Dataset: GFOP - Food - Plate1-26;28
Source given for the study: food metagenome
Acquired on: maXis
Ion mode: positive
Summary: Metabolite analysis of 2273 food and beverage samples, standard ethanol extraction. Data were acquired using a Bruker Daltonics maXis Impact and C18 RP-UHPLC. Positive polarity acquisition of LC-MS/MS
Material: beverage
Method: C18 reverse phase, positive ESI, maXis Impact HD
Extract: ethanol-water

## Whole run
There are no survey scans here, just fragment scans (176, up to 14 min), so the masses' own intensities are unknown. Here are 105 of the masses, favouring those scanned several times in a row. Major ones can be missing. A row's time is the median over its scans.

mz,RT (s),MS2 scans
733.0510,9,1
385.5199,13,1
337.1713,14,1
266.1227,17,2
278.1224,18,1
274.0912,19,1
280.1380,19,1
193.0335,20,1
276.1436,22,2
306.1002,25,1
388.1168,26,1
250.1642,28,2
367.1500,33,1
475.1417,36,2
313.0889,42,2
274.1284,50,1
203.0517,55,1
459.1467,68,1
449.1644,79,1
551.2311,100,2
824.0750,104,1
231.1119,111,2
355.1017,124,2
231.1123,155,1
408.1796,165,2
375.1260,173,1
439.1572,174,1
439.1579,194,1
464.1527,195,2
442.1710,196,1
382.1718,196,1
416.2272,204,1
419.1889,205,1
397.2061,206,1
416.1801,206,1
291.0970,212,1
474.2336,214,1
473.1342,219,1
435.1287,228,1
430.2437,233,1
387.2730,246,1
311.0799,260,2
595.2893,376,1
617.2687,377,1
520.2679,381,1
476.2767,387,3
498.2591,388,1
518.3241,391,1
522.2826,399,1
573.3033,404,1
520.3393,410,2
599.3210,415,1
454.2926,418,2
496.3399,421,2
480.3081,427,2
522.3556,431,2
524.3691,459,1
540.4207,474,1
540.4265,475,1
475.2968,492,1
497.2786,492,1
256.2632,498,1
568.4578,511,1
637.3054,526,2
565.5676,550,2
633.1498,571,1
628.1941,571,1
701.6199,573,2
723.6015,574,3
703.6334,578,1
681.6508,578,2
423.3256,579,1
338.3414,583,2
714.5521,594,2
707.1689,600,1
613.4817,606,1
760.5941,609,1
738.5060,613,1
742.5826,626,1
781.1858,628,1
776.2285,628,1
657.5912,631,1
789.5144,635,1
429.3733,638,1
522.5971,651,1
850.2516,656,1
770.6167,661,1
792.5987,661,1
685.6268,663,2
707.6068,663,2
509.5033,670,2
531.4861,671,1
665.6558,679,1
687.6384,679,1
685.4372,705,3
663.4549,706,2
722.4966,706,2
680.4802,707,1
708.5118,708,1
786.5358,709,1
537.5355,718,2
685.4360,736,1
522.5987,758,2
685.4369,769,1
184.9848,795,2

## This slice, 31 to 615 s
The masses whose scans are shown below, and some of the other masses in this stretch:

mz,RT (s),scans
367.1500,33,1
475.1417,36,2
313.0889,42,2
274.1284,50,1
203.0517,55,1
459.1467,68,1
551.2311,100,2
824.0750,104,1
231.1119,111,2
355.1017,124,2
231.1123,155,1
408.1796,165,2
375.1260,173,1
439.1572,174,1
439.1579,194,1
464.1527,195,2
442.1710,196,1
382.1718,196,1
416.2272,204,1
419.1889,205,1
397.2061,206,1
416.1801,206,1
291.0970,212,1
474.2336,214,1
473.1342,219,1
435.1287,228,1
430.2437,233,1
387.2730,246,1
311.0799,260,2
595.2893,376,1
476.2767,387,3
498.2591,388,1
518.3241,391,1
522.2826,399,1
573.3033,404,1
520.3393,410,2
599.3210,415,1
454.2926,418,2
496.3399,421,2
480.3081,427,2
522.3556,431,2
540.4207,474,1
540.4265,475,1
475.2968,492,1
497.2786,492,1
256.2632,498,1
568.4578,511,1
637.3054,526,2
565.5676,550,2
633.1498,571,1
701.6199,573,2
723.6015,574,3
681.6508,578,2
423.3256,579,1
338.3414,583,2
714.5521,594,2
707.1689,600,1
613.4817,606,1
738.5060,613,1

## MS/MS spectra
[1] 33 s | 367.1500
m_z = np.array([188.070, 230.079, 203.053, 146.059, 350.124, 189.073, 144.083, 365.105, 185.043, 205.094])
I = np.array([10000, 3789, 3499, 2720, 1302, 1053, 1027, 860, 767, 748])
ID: Ion C17H23N2O7+, likely [M+H]+ of C17H22N2O7; structure open.
Assigned peaks:
350.124 C17H20NO7+
230.079 C13H12NO3+
203.053 C8H11O6+
188.070 C11H10NO2+
146.059 C9H8NO+
Structure candidates for C17H22N2O7 [M+H]+, most likely first:
Tryptophan 2-C-mannoside, NC(Cc1c(C2OC(CO)C(O)C(O)C2O)[nH]c2ccccc12)C(=O)O (29%)
1-beta-D-Glucopyranosyl-L-tryptophan, NC(Cc1cn(C2OC(CO)C(O)C(O)C2O)c2ccccc12)C(=O)O (9%)
NC(Cc1c[nH]c2ccccc12)C(=O)OC1C(O)OC(CO)C(O)C1O (4%)
none of these (58%)

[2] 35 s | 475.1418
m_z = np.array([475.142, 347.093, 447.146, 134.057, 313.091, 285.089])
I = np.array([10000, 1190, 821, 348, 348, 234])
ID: Ion C18H28NaO13+, likely [M+Na]+ of C18H28O13; structure open. A better scan would help confirm this.
Assigned peaks:
475.142 precursor
447.146 C17H28NaO12+
347.093 C12H20NaO10+
313.091 C14H17O8+
Structure candidates for C18H28O13 [M+Na]+, most likely first:
CC1=C(OC2OC(CO)C(OC3OC(CO)C(O)C(O)C3O)C(O)C2O)C(=O)C(C)O1 (19%)
CC1=C(OC2OC(COC3OC(CO)C(O)C(O)C3O)C(O)C(O)C2O)C(=O)C(C)O1 (in silico) (11%)
none of these (70%)

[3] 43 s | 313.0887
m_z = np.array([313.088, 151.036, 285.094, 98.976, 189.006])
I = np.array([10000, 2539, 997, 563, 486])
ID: Composition C12H18NaO8+; not identified further.
Assigned peaks:
313.088 precursor
285.094 C11H18NaO7+
151.036 C6H8NaO3+
Structure candidates for C12H18O8 [M+Na]+, most likely first:
CC1=C(OC2OC(CO)C(O)C(O)C2O)C(=O)OC1C (8%)
2,5-dimethyl-4-hydroxy-3(2H)-furanone beta-glucopyranoside, CC1=C(OC2OC(CO)C(O)C(O)C2O)C(=O)C(C)O1 (4%)
CC1=C(OC2OC(CO)C(O)C(O)C2O)OC(C)C1=O (4%)
none of these (84%)

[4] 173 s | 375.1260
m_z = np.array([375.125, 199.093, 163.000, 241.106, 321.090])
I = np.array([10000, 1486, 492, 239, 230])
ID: Ion C14H24NaO10+, likely [M+Na]+ of C14H24O10; structure open.
Assigned peaks:
375.125 precursor
241.106 C12H17O5+
199.093 C8H16NaO4+

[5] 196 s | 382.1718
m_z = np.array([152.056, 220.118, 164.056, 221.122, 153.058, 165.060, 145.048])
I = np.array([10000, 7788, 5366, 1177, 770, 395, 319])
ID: Ion C16H24N5O6+, likely [M+H]+ of C16H23N5O6; structure open.
Assigned peaks:
220.118 C10H14N5O+
164.056 C6H6N5O+
152.056 C5H6N5O+

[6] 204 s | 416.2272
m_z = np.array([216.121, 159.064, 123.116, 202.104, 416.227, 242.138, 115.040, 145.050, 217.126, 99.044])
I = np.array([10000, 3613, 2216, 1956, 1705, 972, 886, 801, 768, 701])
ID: Ion C20H34NO8+, likely [M+H]+ of C20H33NO8; structure open.
Assigned peaks:
416.227 precursor
242.138 C12H20NO4+
216.121 C10H18NO4+
159.064 C7H11O4+
123.116 C9H15+
99.044 C5H7O2+
Structure candidates for C20H33NO8 [M+H]+, most likely first:
COC(=O)CCC(=O)OCCN1C(C)(C)CC(OC(=O)CCC(=O)O)CC1(C)C (in silico) (17%)
none of these (83%)

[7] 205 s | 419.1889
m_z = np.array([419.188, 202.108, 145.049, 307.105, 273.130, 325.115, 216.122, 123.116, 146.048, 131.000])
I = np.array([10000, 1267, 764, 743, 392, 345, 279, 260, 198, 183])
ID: Ion formula probably C19H31O10+. A better scan would help confirm this.

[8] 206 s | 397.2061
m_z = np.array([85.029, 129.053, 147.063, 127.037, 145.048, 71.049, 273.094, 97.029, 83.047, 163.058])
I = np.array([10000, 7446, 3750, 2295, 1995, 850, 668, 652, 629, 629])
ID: Ion C17H33O10+, likely [M+H]+ of C17H32O10; structure open.
Assigned peaks:
145.048 C6H9O4+
129.053 C6H9O3+
85.029 C4H5O2+
71.049 C4H7O+
Structure candidates for C17H32O10 [M+H]+, most likely first:
CCC(C)COC1OC(COC2OC(C)C(O)C(O)C2O)C(O)C(O)C1O (6%)
CCCC(C)OC1OC(COC2OC(C)C(O)C(O)C2O)C(O)C(O)C1O (4%)
none of these (90%)

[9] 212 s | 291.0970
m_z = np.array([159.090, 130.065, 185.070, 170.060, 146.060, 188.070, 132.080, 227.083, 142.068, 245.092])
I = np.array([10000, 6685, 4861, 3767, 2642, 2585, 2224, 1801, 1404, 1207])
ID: Composition C14H15N2O5+; not identified further.
Assigned peaks:
245.092 C13H13N2O3+
188.070 C11H10NO2+
185.070 C11H9N2O+
170.060 C11H8NO+
146.060 C9H8NO+
132.080 C9H10N+
130.065 C9H8N+

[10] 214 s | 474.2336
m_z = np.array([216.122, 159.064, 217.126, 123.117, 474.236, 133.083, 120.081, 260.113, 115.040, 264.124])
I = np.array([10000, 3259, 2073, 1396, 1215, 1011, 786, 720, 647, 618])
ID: Ion formula probably C22H36NO10+.
Assigned peaks:
474.236 precursor
260.113 C11H18NO6+
216.122 C10H18NO4+
159.064 C7H11O4+
123.117 C9H15+
115.040 C5H7O3+

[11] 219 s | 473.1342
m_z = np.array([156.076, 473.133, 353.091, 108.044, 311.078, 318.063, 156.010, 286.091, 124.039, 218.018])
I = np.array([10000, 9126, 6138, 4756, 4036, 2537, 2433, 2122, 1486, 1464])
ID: Ion C18H25N4O9S+, likely [M+H]+ of C18H24N4O9S; structure open.
Assigned peaks:
473.133 precursor
353.091 C14H17N4O5S+
318.063 C12H16NO7S+
286.091 C12H16NO7+
156.076 C6H10N3O2+
156.010 C6H6NO2S+
124.039 C6H6NO2+
108.044 C6H6NO+
Structure candidates for C18H24N4O9S [M+H]+, most likely first:
COc1cc(NS(=O)(=O)c2ccc(NC3OC(CO)C(O)C(O)C3O)cc2)nc(OC)n1 (in silico) (18%)
none of these (82%)

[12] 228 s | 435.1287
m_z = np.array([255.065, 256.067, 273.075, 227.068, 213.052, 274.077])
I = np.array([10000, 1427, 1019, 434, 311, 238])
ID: Ion C21H23O10+, likely [M+H]+ of C21H22O10; structure open.
Assigned peaks:
273.075 C15H13O5+
255.065 C15H11O4+
227.068 C14H11O3+
Structure candidates for C21H22O10 [M+H]+, most likely first:
O=C1c2c(O)cccc2C(OC2OC(CO)C(O)C(O)C2O)c2cc(CO)cc(O)c21 (43%)
none of these (57%)

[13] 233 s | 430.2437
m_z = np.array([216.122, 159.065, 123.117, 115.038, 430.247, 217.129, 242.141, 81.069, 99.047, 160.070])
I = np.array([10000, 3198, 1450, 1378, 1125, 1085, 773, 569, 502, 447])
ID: [M+H]+ of C21H35NO8, probably COC(=O)CCC(=O)OCCN1C(C)(C)CC(OC(=O)CCC(=O)OC)CC1(C)C.
Assigned peaks:
430.247 precursor
216.122 C10H18NO4+
159.065 C7H11O4+ (piece *CCOC(=O)CCC(=O)OC)
123.117 C9H15+
115.038 C5H7O3+ (piece *C(=O)CCC(=O)OC)
81.069 C6H9+
Structure candidates for C21H35NO8 [M+H]+, most likely first:
COC(=O)CCC(=O)OCCN1C(C)(C)CC(OC(=O)CCC(=O)OC)CC1(C)C (78%)
none of these (22%)

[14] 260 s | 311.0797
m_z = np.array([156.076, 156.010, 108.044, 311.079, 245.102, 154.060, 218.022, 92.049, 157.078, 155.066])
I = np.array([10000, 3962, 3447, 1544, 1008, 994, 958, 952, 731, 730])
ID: [M+H]+ of C12H14N4O4S, probably Sulfadimethoxine, COc1cc(NS(=O)(=O)c2ccc(N)cc2)nc(OC)n1. Class: Benzene and substituted derivatives.
Assigned peaks:
311.079 precursor
245.102 C12H13N4O2+
218.022 C6H8N3O4S+ (piece *S(=O)(=O)Nc1cc(OC)nc(OC)n1)
156.076 C6H10N3O2+ (piece *Nc1cc(OC)nc(OC)n1)
156.010 C6H6NO2S+ (piece *S(=O)(=O)c1ccc(N)cc1)
154.060 C6H8N3O2+ (piece *Nc1cc(OC)nc(OC)n1)
108.044 C6H6NO+
92.049 C6H6N+ (piece *c1ccc(N)cc1)
Structure candidates for C12H14N4O4S [M+H]+, most likely first:
Sulfadimethoxine, COc1cc(NS(=O)(=O)c2ccc(N)cc2)nc(OC)n1 (79%)
sulphamoprine, COc1cc(OC)nc(NS(=O)(=O)c2ccc(N)cc2)n1 (9%)
Sulfadoxine, COc1ncnc(NS(=O)(=O)c2ccc(N)cc2)c1OC (5%)
none of these (7%)

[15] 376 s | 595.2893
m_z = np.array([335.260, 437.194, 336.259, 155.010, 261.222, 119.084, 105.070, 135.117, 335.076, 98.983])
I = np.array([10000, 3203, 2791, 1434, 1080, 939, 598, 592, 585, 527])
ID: Ion formula probably C27H48O12P+. Another ion of the same compound would help confirm this.

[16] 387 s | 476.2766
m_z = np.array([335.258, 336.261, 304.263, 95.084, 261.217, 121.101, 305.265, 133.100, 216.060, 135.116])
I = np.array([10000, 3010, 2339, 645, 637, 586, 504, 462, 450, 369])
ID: Level 3: LPE 18:3 | C23H42NO7P | [M+H]+.
Assigned peaks:
335.258 C21H35O3+
304.263 C20H34NO+
133.100 C10H13+
121.101 C9H13+

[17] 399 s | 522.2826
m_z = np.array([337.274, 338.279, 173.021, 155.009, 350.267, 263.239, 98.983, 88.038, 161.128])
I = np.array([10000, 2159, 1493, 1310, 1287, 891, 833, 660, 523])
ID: Likely the lipid LPS 18:2 (C24H44NO9P, [M+H]+).
Assigned peaks:
350.267 C21H36NO3+
337.274 C21H37O3+
173.021 C3H10O6P+
88.038 C3H6NO2+

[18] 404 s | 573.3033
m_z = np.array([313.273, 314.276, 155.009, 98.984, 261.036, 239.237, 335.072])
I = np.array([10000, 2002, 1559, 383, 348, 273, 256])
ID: Likely the lipid LPI 16:0 (C25H49O12P, [M+H]+).
Assigned peaks:
313.273 C19H37O3+
155.009 C3H8O5P+

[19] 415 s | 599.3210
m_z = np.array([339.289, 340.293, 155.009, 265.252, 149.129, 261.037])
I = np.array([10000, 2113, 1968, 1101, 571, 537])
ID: Ion C27H52O12P+, likely [M+H]+ of C27H51O12P; structure open.
Assigned peaks:
339.289 C21H39O3+
265.252 C18H33O+
155.009 C3H8O5P+

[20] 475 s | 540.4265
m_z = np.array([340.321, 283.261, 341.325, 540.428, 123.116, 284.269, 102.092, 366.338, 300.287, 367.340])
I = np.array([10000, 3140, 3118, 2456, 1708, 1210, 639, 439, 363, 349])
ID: Ion C31H58NO6+, likely [M+H]+ of C31H57NO6; structure open.
Assigned peaks:
540.428 precursor
340.321 C21H42NO2+
283.261 C18H35O2+
123.116 C9H15+
Structure candidates for C31H57NO6 [M+H]+, most likely first:
CCCCCCCCCCCCCCCC(=O)OCCN1C(C)(C)CC(OC(=O)CCC(=O)O)CC1(C)C (in silico) (23%)
none of these (77%)

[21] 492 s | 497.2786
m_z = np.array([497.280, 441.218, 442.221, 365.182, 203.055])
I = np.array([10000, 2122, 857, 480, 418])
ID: Composition C28H43NaO4P+; not identified further. Another ion of the same compound would help confirm this.

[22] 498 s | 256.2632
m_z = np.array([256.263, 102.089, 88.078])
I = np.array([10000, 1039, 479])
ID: Composition C16H34NO+; not identified further. A better scan would help confirm this.

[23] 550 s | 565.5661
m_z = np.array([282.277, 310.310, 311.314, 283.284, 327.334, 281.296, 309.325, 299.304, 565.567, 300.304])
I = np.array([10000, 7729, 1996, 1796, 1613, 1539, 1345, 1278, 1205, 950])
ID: Tentatively N-[2-(hexadecanoylamino)ethyl]octadecanamide, CCCCCCCCCCCCCCCCCC(=O)NCCNC(=O)CCCCCCCCCCCCCCC or a related isomer (C36H72N2O2, [M+H]+). Class: Fatty Acyls.
Assigned peaks:
565.567 precursor
310.310 C20H40NO+
309.325 C20H41N2+
299.304 C18H39N2O+
282.277 C18H36NO+
Structure candidates for C36H72N2O2 [M+H]+, most likely first:
N-[2-(hexadecanoylamino)ethyl]octadecanamide, CCCCCCCCCCCCCCCCCC(=O)NCCNC(=O)CCCCCCCCCCCCCCC (43%)
none of these (57%)

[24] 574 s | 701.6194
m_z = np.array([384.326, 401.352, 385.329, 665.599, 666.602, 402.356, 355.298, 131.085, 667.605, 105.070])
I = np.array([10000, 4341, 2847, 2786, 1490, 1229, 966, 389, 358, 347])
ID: Ion formula probably C44H81N2O4+.
Assigned peaks:
666.602 C44H78N2O2+•
665.599 C44H77N2O2+
401.352 C26H45N2O+
384.326 C26H42NO+
355.298 C25H39O+
Structure candidates for C44H80N2O4 [M+H]+, most likely first:
CCCCCCC(O)CCCCCCCCCCC(=O)NCc1cccc(CNC(=O)CCCCCCCCCCC(O)CCCCCC)c1 (28%)
CCCCCCC(O)CCCCCCCCCCC(=O)NCc1ccc(CNC(=O)CCCCCCCCCCC(O)CCCCCC)cc1 (17%)
CCCCCCCC(O)CCCCCCCCCC(=O)NCc1cccc(CNC(=O)CCCCCCCCCC(O)CCCCCCC)c1 (3%)
none of these (52%)

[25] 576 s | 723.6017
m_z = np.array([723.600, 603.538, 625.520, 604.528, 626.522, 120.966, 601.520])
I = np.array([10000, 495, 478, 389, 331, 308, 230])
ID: Ion formula probably C46H79N2O4+. A better scan would help confirm this.
Assigned peaks:
723.600 precursor
626.522 C41H70O4+•
604.528 C38H70NO4+
603.538 C42H69NO+•

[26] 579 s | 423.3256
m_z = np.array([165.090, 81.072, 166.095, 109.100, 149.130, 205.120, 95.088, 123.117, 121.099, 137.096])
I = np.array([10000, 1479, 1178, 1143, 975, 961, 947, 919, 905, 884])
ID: Composition C29H43O2+; not identified further. Class: Prenol lipids.
Assigned peaks:
165.090 C10H13O2+
137.096 C9H13O+
123.117 C9H15+
109.100 C8H13+
Structure candidates, most likely first:
CC(C)=CCCC(C)=CC=CC(C)=CCCC1(C)CCc2c(C)c(O)c(C)c(C)c2O1 as [M+H]+ (22%)
Vatiquinone, CC(C)=CCCC(C)=CCCC(C)=CCCC(C)(O)CCC1=C(C)C(=O)C(C)=C(C)C1=O as [M+H-H2O]+ (21%)
none of these (57%)

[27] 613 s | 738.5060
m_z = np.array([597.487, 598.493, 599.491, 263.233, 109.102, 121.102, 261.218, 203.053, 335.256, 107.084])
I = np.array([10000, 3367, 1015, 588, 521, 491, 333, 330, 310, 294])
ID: phosphatidylethanolamine; PE 36:5; C41H72NO8P; [M+H]+.
Assigned peaks:
597.487 C39H65O4+

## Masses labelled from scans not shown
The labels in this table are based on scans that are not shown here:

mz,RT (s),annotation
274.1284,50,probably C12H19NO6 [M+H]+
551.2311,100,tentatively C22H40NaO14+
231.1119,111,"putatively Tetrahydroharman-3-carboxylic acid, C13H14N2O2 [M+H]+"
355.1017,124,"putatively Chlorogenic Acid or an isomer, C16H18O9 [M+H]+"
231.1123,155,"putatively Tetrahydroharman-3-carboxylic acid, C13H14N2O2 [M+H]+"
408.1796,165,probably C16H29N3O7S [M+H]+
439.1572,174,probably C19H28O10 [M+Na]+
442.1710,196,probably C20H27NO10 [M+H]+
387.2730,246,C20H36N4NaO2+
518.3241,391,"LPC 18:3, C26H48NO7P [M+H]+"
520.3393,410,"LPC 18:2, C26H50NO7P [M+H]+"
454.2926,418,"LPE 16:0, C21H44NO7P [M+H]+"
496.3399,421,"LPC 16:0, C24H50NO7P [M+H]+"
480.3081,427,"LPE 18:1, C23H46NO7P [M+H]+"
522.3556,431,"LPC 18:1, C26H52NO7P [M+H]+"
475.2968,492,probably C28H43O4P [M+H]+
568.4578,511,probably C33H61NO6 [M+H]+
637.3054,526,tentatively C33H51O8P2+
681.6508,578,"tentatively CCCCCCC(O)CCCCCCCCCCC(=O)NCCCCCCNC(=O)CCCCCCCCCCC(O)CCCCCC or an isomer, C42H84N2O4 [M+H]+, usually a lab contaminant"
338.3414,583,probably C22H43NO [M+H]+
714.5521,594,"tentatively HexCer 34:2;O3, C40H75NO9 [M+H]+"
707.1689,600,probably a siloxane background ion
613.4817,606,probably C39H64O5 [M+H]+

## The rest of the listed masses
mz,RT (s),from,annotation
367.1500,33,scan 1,probably C17H22N2O7 [M+H]+
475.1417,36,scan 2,probably C18H28O13 [M+Na]+
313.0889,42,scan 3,C12H18NaO8+
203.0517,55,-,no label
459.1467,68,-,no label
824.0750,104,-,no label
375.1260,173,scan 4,probably C14H24O10 [M+Na]+
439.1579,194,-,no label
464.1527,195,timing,probably [M+Na]+ of the molecule that gives 442.1710 (C20H27NO10)
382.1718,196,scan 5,probably C16H23N5O6 [M+H]+
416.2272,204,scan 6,probably C20H33NO8 [M+H]+
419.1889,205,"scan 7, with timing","tentatively C19H31O10+, though it may just be [M+Na]+ of the molecule that gives 397.2061 (C17H32O10)"
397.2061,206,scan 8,probably C17H32O10 [M+H]+
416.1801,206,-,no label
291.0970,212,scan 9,C14H15N2O5+
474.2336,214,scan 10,tentatively C22H36NO10+
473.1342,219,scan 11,probably C18H24N4O9S [M+H]+
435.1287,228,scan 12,probably C21H22O10 [M+H]+
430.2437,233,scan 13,"likely COC(=O)CCC(=O)OCCN1C(C)(C)CC(OC(=O)CCC(=O)OC)CC1(C)C, C21H35NO8 [M+H]+, usually a lab contaminant"
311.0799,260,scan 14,"likely Sulfadimethoxine, C12H14N4O4S [M+H]+, often an added standard"
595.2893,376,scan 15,tentatively C27H48O12P+
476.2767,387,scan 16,"LPE 18:3, C23H42NO7P [M+H]+"
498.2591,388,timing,probably [M+Na]+ of the molecule that gives 476.2767 (LPE 18:3)
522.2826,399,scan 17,"likely LPS 18:2, C24H44NO9P [M+H]+"
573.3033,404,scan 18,"likely LPI 16:0, C25H49O12P [M+H]+"
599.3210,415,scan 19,probably C27H51O12P [M+H]+
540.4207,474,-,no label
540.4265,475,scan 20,probably C31H57NO6 [M+H]+
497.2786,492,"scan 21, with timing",probably [M+Na]+ of the molecule that gives 475.2968 (C28H43O4P)
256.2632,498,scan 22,probably C16H34NO+
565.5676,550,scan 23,"tentatively N-[2-(hexadecanoylamino)ethyl]octadecanamide or an isomer, C36H72N2O2 [M+H]+, usually a lab contaminant"
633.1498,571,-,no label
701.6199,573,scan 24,tentatively C44H81N2O4+
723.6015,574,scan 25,tentatively C46H79N2O4+
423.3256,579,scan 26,C29H43O2+
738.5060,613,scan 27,"PE 36:5, C41H72NO8P [M+H]+"

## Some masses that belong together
- At 196 s, 2 masses probably come from one molecule, C20H27NO10: 442.1710 [M+H]+ and 464.1527 [M+Na]+.
- At 387 s, 2 masses probably come from one molecule, LPE 18:3 (C23H42NO7P): 476.2767 [M+H]+ and 498.2591 [M+Na]+.
- At 492 s, 2 masses probably come from one molecule, C28H43O4P: 475.2968 [M+H]+ and 497.2786 [M+Na]+.